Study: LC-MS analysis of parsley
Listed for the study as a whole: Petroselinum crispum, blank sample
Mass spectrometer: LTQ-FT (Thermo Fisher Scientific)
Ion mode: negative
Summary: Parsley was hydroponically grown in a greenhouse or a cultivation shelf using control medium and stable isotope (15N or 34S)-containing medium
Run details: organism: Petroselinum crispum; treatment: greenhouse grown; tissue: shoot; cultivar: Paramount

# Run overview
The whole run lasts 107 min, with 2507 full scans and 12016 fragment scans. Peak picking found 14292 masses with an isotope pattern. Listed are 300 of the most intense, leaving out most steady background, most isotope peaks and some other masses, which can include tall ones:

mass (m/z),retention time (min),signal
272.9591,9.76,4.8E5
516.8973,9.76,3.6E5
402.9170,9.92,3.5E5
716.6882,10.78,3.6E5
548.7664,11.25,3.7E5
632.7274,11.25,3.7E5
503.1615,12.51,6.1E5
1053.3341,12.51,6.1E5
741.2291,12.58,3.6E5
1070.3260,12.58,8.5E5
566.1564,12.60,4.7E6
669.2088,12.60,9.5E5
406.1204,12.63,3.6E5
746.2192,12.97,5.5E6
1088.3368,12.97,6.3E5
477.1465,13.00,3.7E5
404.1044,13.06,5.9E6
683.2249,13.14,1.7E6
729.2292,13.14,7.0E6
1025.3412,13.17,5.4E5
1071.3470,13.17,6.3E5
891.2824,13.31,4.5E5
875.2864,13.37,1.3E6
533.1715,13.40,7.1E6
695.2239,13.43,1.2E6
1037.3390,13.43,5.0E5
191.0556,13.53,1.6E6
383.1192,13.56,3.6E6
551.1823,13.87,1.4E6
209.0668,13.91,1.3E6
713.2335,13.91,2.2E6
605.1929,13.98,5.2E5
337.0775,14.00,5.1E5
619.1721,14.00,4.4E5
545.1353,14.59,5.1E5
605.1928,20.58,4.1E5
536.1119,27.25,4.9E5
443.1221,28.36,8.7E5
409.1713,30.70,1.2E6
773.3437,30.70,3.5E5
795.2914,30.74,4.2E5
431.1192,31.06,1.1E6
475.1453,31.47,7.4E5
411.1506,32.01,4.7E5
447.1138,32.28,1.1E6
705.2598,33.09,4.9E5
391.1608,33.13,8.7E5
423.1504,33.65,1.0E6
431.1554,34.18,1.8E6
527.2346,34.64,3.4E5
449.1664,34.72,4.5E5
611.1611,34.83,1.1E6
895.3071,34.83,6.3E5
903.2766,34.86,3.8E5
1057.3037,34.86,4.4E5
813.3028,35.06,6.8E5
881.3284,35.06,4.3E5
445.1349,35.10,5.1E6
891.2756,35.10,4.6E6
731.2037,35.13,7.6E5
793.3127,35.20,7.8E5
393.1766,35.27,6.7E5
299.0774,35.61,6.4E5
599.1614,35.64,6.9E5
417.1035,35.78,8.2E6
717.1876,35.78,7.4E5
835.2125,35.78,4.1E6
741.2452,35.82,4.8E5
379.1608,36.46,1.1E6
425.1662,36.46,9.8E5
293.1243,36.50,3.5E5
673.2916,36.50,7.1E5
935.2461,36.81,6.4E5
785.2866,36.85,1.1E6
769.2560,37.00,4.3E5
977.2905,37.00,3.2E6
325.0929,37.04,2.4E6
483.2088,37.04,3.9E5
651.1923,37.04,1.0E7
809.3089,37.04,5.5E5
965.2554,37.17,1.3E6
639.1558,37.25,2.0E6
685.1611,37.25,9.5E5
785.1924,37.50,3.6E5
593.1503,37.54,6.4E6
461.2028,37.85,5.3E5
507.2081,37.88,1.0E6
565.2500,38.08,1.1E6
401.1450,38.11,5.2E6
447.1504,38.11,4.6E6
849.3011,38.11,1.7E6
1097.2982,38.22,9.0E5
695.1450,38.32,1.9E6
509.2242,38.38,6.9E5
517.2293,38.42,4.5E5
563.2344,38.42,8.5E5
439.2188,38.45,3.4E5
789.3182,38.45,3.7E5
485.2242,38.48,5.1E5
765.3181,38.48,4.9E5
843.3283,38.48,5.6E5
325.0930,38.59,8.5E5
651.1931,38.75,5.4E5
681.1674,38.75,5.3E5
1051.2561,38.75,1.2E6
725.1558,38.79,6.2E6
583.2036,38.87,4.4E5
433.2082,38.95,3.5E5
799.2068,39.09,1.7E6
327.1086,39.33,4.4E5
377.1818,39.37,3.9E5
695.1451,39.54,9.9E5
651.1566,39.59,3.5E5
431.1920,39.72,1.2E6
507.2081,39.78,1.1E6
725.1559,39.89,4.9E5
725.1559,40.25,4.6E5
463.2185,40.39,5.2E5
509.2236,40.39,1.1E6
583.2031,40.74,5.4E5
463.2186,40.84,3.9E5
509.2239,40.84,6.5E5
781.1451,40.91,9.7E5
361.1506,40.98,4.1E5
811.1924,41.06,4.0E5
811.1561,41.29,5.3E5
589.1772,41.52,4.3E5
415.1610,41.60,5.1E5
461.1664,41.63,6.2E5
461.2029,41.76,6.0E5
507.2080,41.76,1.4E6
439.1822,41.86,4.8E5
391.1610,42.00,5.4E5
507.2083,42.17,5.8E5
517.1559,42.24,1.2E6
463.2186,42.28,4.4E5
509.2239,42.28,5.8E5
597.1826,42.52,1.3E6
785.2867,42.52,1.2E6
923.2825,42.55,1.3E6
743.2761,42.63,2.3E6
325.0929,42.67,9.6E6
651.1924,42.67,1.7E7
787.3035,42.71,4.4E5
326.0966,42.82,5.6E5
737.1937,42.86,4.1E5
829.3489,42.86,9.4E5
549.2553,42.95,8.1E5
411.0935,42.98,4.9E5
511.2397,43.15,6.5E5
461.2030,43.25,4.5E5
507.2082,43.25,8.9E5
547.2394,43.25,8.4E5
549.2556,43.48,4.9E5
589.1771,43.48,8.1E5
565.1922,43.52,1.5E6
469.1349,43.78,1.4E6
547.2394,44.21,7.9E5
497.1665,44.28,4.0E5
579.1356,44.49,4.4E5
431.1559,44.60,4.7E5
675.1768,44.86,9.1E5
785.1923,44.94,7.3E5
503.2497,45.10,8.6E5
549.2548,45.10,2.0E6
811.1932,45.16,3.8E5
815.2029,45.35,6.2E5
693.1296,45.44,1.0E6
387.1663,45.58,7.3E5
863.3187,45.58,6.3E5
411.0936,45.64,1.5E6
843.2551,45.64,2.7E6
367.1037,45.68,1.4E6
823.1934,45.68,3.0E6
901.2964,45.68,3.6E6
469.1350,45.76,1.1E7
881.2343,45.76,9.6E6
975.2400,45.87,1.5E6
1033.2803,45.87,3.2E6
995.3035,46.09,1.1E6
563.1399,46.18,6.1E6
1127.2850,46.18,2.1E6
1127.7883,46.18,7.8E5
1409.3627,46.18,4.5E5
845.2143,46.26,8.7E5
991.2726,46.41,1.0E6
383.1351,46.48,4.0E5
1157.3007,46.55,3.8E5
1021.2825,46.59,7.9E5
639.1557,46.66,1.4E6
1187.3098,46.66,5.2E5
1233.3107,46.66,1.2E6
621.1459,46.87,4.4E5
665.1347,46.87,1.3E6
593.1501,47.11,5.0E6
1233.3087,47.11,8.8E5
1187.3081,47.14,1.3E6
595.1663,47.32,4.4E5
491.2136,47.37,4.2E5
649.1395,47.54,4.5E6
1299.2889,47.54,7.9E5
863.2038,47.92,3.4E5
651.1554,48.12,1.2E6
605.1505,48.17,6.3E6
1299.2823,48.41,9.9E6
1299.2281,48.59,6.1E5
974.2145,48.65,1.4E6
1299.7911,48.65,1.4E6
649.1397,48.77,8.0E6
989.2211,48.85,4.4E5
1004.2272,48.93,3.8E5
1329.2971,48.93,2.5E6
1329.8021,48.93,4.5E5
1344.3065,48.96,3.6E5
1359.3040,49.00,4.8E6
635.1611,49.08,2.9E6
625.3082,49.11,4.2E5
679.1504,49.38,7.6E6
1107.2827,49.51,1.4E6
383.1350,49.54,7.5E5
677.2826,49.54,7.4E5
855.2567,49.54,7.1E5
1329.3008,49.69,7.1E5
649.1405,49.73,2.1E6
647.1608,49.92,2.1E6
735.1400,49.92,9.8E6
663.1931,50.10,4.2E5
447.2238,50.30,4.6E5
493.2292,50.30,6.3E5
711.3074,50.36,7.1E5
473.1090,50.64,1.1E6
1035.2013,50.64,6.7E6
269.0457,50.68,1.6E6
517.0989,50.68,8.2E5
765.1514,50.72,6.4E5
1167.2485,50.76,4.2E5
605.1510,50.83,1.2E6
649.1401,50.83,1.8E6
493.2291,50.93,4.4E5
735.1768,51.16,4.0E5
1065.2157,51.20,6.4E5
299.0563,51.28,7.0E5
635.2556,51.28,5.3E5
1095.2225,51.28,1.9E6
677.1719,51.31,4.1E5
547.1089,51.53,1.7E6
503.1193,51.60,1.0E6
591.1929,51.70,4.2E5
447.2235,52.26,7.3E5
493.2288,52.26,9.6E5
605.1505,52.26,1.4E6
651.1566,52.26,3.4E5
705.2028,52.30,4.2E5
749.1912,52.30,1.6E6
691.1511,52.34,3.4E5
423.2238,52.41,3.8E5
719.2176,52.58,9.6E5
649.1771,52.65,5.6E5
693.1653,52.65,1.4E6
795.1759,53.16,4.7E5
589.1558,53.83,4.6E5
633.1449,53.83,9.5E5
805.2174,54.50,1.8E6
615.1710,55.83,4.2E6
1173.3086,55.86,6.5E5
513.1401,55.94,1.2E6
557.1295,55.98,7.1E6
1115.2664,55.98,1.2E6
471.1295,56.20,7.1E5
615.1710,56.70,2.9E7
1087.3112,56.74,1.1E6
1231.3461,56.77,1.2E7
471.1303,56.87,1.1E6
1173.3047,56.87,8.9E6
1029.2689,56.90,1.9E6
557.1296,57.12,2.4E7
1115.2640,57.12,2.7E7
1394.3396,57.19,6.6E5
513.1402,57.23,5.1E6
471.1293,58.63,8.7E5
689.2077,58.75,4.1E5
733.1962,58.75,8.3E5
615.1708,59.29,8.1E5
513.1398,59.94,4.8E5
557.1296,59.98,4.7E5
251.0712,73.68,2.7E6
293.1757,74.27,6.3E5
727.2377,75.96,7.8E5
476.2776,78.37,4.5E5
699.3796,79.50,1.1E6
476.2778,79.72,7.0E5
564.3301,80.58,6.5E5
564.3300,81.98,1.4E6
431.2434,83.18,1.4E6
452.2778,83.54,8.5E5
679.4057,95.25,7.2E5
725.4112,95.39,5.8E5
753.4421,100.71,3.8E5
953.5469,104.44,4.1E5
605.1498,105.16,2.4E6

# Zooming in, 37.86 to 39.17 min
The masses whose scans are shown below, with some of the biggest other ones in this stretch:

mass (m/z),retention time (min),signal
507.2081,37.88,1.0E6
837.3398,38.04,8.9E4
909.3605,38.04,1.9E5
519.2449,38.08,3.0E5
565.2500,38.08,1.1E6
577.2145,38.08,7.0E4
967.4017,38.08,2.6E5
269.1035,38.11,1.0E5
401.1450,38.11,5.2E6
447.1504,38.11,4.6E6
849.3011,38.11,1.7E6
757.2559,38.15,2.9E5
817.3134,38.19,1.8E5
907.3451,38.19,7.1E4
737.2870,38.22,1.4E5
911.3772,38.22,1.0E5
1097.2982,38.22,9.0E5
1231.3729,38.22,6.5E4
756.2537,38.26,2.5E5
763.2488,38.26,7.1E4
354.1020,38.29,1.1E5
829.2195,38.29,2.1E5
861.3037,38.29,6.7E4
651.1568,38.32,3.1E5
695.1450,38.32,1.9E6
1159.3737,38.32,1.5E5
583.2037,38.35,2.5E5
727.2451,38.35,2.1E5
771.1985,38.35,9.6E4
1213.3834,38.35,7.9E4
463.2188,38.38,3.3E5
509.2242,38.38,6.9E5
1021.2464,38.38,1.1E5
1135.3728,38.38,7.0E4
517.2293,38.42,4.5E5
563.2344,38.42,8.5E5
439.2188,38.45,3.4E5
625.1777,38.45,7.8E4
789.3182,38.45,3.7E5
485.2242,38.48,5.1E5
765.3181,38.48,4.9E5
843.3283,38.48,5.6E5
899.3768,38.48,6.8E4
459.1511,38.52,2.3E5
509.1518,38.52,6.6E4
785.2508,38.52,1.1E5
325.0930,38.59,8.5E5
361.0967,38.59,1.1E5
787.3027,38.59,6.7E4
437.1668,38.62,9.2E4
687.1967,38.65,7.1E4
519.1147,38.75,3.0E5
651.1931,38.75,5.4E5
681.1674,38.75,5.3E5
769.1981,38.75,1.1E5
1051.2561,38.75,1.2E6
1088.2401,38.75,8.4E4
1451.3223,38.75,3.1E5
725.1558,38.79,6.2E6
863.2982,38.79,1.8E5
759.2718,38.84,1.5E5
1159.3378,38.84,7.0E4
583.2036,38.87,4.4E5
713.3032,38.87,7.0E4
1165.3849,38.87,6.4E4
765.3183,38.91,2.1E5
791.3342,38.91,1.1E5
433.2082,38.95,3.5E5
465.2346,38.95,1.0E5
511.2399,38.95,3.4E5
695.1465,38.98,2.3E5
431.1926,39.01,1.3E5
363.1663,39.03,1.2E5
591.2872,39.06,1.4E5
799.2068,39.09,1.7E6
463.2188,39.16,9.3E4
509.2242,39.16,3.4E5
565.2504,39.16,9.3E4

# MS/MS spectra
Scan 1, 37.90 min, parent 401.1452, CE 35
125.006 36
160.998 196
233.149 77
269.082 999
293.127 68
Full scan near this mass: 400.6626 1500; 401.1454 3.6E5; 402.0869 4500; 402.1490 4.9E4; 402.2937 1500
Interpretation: Ion formula C18H25O10-; adduct and structure open. This scan alone may not settle the call. Estimated probability 0.94.
Peak assignments:
  269.082 C16H13O4-

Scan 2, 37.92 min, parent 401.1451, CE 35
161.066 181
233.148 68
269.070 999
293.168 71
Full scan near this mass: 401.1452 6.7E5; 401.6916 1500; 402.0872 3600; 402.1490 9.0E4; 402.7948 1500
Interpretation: Ion formula C18H25O10-; adduct and structure open. This scan alone may not settle the call. Some main peaks are unassigned, so the spectrum may be mixed.

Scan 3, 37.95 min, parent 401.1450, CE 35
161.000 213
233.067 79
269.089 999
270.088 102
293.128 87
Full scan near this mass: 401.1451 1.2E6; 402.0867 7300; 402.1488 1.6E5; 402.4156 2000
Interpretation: Ion formula C18H25O10-; adduct and structure open. This scan alone may not settle the call. Estimated probability 0.94.
Peak assignments:
  233.067 C9H13O7-
  269.089 C9H17O9-

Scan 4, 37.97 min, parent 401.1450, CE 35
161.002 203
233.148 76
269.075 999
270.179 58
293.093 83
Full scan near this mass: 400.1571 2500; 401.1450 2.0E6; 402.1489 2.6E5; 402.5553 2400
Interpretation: Ion formula C18H25O10-; adduct and structure open. This scan alone may not settle the call. Some main peaks are unassigned, so the spectrum may be mixed.

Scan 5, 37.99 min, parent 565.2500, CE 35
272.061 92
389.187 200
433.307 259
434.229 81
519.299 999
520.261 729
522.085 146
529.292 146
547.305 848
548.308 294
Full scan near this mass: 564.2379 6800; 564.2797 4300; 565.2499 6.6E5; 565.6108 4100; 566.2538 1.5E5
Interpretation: Tentative composition C25H41O14-. Some main peaks are unassigned, so the spectrum may be mixed.

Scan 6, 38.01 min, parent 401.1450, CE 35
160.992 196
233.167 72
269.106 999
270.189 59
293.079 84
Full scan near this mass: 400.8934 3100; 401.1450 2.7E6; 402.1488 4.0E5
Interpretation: Ion formula C18H25O10-; adduct and structure open. This scan alone may not settle the call. Some main peaks are unassigned, so the spectrum may be mixed.

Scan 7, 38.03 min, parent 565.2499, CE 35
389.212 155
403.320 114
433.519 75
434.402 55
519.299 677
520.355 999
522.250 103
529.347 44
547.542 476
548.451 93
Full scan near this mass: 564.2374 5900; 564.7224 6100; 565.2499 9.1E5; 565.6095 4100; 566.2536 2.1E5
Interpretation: Tentative composition C25H41O14-. Some main peaks are unassigned, so the spectrum may be mixed.

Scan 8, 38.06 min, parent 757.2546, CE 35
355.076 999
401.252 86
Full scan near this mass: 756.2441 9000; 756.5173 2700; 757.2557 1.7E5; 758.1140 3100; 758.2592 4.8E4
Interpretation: Tentative composition C34H45O19-. This scan alone may not settle the call. Estimated probability 0.76.

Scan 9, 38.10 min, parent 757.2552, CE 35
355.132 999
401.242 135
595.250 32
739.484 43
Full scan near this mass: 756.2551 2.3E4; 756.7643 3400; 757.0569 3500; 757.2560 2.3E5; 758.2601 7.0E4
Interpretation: Tentative composition C34H45O19-. This scan alone may not settle the call.

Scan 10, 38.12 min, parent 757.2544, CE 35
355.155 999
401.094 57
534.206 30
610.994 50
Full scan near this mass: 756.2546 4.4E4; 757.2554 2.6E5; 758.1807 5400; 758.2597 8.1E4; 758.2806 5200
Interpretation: Tentative composition C34H45O19-. This scan alone may not settle the call. Estimated probability 0.76.
Peak assignments:
  355.155 C21H23O5-
  401.094 C13H21O14-

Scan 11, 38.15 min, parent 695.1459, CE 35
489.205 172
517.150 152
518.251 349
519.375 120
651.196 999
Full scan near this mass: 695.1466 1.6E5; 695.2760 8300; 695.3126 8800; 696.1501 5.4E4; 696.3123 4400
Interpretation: Tentative composition C30H31O19-. This scan alone may not settle the call. Some main peaks are unassigned, so the spectrum may be mixed.

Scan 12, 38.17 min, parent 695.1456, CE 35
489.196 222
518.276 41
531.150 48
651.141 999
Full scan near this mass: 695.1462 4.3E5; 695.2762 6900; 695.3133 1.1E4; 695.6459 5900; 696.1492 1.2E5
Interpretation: Tentative composition C30H31O19-. This scan alone may not settle the call. Some main peaks are unassigned, so the spectrum may be mixed.

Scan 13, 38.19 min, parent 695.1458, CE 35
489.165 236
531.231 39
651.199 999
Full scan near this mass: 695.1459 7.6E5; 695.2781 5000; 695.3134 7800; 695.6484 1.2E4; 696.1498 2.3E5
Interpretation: Tentative composition C30H31O19-. This scan alone may not settle the call. Some main peaks are unassigned, so the spectrum may be mixed.

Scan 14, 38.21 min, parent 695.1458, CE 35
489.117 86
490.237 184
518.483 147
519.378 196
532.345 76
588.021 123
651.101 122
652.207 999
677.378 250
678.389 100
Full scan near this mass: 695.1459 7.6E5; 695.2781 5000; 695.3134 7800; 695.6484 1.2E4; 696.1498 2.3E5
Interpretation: Tentative composition C30H31O19-. This scan alone may not settle the call. Some main peaks are unassigned, so the spectrum may be mixed.

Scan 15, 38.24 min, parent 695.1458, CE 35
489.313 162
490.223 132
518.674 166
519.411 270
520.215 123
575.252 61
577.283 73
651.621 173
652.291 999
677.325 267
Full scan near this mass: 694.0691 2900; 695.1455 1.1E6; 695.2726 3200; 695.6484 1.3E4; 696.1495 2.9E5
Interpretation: Tentative composition C30H31O19-. This scan alone may not settle the call. Some main peaks are unassigned, so the spectrum may be mixed.

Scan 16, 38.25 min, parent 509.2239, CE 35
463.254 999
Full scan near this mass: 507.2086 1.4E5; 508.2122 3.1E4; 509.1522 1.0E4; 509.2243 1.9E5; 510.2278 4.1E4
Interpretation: Tentative composition C22H37O13-. This ion alone may not settle the call. Some main peaks are unassigned, so the spectrum may be mixed.

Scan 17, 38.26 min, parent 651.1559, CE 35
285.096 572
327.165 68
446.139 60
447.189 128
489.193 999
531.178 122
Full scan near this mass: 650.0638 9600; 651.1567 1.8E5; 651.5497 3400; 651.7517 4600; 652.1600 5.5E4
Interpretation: Tentative composition C29H31O17-. This scan alone may not settle the call. Some main peaks are unassigned, so the spectrum may be mixed.

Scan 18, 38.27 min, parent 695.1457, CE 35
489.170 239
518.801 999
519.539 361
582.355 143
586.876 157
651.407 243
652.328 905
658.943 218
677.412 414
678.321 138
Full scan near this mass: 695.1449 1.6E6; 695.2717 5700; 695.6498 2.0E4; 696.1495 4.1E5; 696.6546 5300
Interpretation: Tentative composition C30H31O19-. This scan alone may not settle the call. Some main peaks are unassigned, so the spectrum may be mixed.

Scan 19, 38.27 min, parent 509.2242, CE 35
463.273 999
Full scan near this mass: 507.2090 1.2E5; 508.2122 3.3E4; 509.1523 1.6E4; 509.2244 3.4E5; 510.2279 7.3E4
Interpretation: Tentative composition C22H37O13-. This ion alone may not settle the call. Some main peaks are unassigned, so the spectrum may be mixed.

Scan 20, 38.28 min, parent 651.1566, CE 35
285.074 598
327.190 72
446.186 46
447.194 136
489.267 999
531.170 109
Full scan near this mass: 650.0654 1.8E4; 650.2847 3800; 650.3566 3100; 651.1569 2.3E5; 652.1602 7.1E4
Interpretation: Tentative composition C29H31O17-. This scan alone may not settle the call. Some main peaks are unassigned, so the spectrum may be mixed.

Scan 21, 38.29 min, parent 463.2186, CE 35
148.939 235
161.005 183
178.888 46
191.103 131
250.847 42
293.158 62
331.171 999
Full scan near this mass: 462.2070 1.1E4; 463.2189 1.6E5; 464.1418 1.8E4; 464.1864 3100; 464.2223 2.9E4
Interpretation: Tentative composition C21H35O11-. This scan alone may not settle the call. Some main peaks are unassigned, so the spectrum may be mixed.

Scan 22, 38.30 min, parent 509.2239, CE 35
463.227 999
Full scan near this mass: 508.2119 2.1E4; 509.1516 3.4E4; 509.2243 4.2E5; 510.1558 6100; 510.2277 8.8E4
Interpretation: Tentative composition C22H37O13-. This ion alone may not settle the call. Some main peaks are unassigned, so the spectrum may be mixed.

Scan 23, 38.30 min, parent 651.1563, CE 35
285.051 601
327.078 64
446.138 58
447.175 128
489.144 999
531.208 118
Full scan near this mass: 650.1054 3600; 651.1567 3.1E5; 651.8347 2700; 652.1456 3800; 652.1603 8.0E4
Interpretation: Tentative composition C29H31O17-. This scan alone may not settle the call.

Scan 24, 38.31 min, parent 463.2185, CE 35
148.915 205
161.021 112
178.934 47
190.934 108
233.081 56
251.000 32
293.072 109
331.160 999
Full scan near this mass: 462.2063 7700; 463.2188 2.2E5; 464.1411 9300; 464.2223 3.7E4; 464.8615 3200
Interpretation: Tentative composition C21H35O11-. This scan alone may not settle the call. Estimated probability 0.74.
Peak assignments:
  331.160 C12H27O10-

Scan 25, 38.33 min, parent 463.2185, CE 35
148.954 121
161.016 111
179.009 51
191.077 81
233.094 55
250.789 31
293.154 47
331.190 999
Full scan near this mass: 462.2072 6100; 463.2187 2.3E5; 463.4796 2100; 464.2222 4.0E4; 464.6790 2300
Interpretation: Tentative composition C21H35O11-. This scan alone may not settle the call. Estimated probability 0.74.
Peak assignments:
  331.190 C20H27O4-

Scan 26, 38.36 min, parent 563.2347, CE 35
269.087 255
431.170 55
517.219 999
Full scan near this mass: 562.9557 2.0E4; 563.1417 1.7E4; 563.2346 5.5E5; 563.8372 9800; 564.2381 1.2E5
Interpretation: Ion formula C25H39O14-; adduct and structure open. This scan alone may not settle the call. Some main peaks are unassigned, so the spectrum may be mixed.

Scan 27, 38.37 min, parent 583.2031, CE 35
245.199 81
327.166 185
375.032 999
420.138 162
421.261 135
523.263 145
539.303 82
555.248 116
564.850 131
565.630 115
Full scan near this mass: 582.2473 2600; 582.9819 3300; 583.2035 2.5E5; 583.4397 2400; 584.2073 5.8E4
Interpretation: Tentative composition C27H35O14-. This scan alone may not settle the call. Some main peaks are unassigned, so the spectrum may be mixed.

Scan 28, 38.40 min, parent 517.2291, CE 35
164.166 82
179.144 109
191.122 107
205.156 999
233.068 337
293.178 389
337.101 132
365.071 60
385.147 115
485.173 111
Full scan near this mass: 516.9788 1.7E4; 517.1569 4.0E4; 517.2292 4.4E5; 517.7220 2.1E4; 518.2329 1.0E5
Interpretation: Tentative composition C24H37O12-. This ion alone may not settle the call. Some main peaks are unassigned, so the spectrum may be mixed.

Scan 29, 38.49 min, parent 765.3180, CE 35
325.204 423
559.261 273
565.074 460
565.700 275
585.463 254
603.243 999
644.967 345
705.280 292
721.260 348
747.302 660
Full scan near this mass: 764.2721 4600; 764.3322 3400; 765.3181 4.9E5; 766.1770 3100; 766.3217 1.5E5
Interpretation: Tentative composition C34H53O19-. This scan alone may not settle the call.

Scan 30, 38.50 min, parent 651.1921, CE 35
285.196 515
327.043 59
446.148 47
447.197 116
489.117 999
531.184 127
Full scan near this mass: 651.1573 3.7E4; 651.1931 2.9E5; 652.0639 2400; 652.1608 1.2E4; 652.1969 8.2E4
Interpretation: Tentative composition C30H35O16-. This scan alone may not settle the call.

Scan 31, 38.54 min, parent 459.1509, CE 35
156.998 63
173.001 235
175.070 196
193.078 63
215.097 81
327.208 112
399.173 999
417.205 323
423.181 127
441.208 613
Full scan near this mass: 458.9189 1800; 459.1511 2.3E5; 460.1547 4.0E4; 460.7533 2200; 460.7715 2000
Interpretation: Tentative composition C20H27O12-. This scan alone may not settle the call. Some main peaks are unassigned, so the spectrum may be mixed.

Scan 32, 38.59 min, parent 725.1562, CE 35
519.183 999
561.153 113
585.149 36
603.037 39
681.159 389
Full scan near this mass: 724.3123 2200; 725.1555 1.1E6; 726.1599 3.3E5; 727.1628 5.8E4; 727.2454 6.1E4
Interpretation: Tentative composition C31H33O20-. This scan alone may not settle the call.

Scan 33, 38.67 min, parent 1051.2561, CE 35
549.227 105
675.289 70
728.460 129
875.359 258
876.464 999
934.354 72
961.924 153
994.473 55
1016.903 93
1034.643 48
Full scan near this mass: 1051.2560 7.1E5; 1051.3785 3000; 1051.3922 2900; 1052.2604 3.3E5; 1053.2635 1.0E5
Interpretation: Tentative composition C46H51O28-. This scan alone may not settle the call. Some main peaks are unassigned, so the spectrum may be mixed.

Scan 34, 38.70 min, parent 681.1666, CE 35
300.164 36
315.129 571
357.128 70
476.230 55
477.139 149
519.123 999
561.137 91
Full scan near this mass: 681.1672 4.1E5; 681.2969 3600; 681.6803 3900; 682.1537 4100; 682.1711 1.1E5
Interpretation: Tentative composition C30H33O18-.

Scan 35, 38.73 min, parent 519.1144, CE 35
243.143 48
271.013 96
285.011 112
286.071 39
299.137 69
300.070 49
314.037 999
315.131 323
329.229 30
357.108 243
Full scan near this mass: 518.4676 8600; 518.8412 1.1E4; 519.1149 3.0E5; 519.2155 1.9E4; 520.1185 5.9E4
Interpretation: Tentative composition C24H23O13-. This scan alone may not settle the call. Some main peaks are unassigned, so the spectrum may be mixed.

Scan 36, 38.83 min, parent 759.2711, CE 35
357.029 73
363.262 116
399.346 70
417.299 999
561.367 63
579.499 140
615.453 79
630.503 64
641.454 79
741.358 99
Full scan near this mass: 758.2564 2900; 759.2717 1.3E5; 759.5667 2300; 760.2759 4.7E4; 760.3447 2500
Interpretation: Tentative composition C34H47O19-. This scan alone may not settle the call.

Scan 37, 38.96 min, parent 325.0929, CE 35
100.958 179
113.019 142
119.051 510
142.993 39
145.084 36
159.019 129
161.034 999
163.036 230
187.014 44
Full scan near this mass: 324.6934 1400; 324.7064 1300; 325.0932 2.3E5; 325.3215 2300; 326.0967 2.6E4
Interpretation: Tentative composition C15H17O8-. Some main peaks are unassigned, so the spectrum may be mixed.

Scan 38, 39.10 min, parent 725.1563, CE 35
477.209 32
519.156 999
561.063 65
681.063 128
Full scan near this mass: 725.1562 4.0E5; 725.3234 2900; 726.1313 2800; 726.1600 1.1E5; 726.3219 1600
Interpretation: Formula candidates: C25H34N4O19P-, score 0.19. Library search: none.

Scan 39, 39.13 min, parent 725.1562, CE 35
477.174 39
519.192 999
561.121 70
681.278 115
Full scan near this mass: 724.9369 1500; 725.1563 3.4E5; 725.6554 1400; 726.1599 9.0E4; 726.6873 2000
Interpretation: Formula candidates: C25H34N4O19P-, score 0.15. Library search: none.

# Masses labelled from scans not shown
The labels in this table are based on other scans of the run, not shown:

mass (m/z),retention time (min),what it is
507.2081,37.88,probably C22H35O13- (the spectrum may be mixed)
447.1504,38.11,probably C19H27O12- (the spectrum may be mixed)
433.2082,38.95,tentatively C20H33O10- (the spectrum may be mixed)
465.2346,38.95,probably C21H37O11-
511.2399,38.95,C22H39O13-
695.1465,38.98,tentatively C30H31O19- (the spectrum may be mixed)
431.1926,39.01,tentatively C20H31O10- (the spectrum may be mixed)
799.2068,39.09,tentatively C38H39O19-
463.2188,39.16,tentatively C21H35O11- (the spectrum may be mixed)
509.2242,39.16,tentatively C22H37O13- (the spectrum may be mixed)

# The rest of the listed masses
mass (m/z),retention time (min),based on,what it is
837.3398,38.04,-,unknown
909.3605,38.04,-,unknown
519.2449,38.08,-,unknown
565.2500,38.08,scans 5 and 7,tentatively C25H41O14- (the spectrum may be mixed)
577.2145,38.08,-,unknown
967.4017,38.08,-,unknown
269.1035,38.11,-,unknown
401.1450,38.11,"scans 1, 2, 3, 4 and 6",probably C18H25O10-
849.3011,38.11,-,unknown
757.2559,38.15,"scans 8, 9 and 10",tentatively C34H45O19-
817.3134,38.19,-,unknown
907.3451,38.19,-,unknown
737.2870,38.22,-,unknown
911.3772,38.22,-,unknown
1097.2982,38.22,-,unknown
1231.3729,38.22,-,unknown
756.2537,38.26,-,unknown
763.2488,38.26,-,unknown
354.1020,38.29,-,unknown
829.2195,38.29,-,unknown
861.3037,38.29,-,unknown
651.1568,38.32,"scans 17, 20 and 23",tentatively C29H31O17- (the spectrum may be mixed)
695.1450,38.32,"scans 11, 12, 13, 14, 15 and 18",tentatively C30H31O19- (the spectrum may be mixed)
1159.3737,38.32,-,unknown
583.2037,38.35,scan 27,tentatively C27H35O14- (the spectrum may be mixed)
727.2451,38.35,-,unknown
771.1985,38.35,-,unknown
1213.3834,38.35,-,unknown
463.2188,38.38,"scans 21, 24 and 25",tentatively C21H35O11- (the spectrum may be mixed)
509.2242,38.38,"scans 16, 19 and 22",tentatively C22H37O13- (the spectrum may be mixed)
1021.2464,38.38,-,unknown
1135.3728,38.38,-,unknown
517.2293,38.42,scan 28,tentatively C24H37O12- (the spectrum may be mixed)
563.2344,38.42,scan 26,probably C25H39O14- (the spectrum may be mixed)
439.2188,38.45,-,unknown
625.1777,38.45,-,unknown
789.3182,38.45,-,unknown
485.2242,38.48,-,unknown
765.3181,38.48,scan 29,tentatively C34H53O19-
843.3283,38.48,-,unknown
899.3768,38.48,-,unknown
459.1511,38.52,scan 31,tentatively C20H27O12- (the spectrum may be mixed)
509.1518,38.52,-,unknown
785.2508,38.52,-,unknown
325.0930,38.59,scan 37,tentatively C15H17O8- (the spectrum may be mixed)
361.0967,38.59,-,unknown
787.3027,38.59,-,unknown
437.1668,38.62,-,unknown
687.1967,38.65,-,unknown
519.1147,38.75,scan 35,tentatively C24H23O13- (the spectrum may be mixed)
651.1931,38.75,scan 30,tentatively C30H35O16-
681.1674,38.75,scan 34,tentatively C30H33O18-
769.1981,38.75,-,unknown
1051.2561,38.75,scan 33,tentatively C46H51O28- (the spectrum may be mixed)
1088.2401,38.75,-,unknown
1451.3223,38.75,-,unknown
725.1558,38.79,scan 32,tentatively C31H33O20-
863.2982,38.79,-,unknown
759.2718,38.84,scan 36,tentatively C34H47O19-
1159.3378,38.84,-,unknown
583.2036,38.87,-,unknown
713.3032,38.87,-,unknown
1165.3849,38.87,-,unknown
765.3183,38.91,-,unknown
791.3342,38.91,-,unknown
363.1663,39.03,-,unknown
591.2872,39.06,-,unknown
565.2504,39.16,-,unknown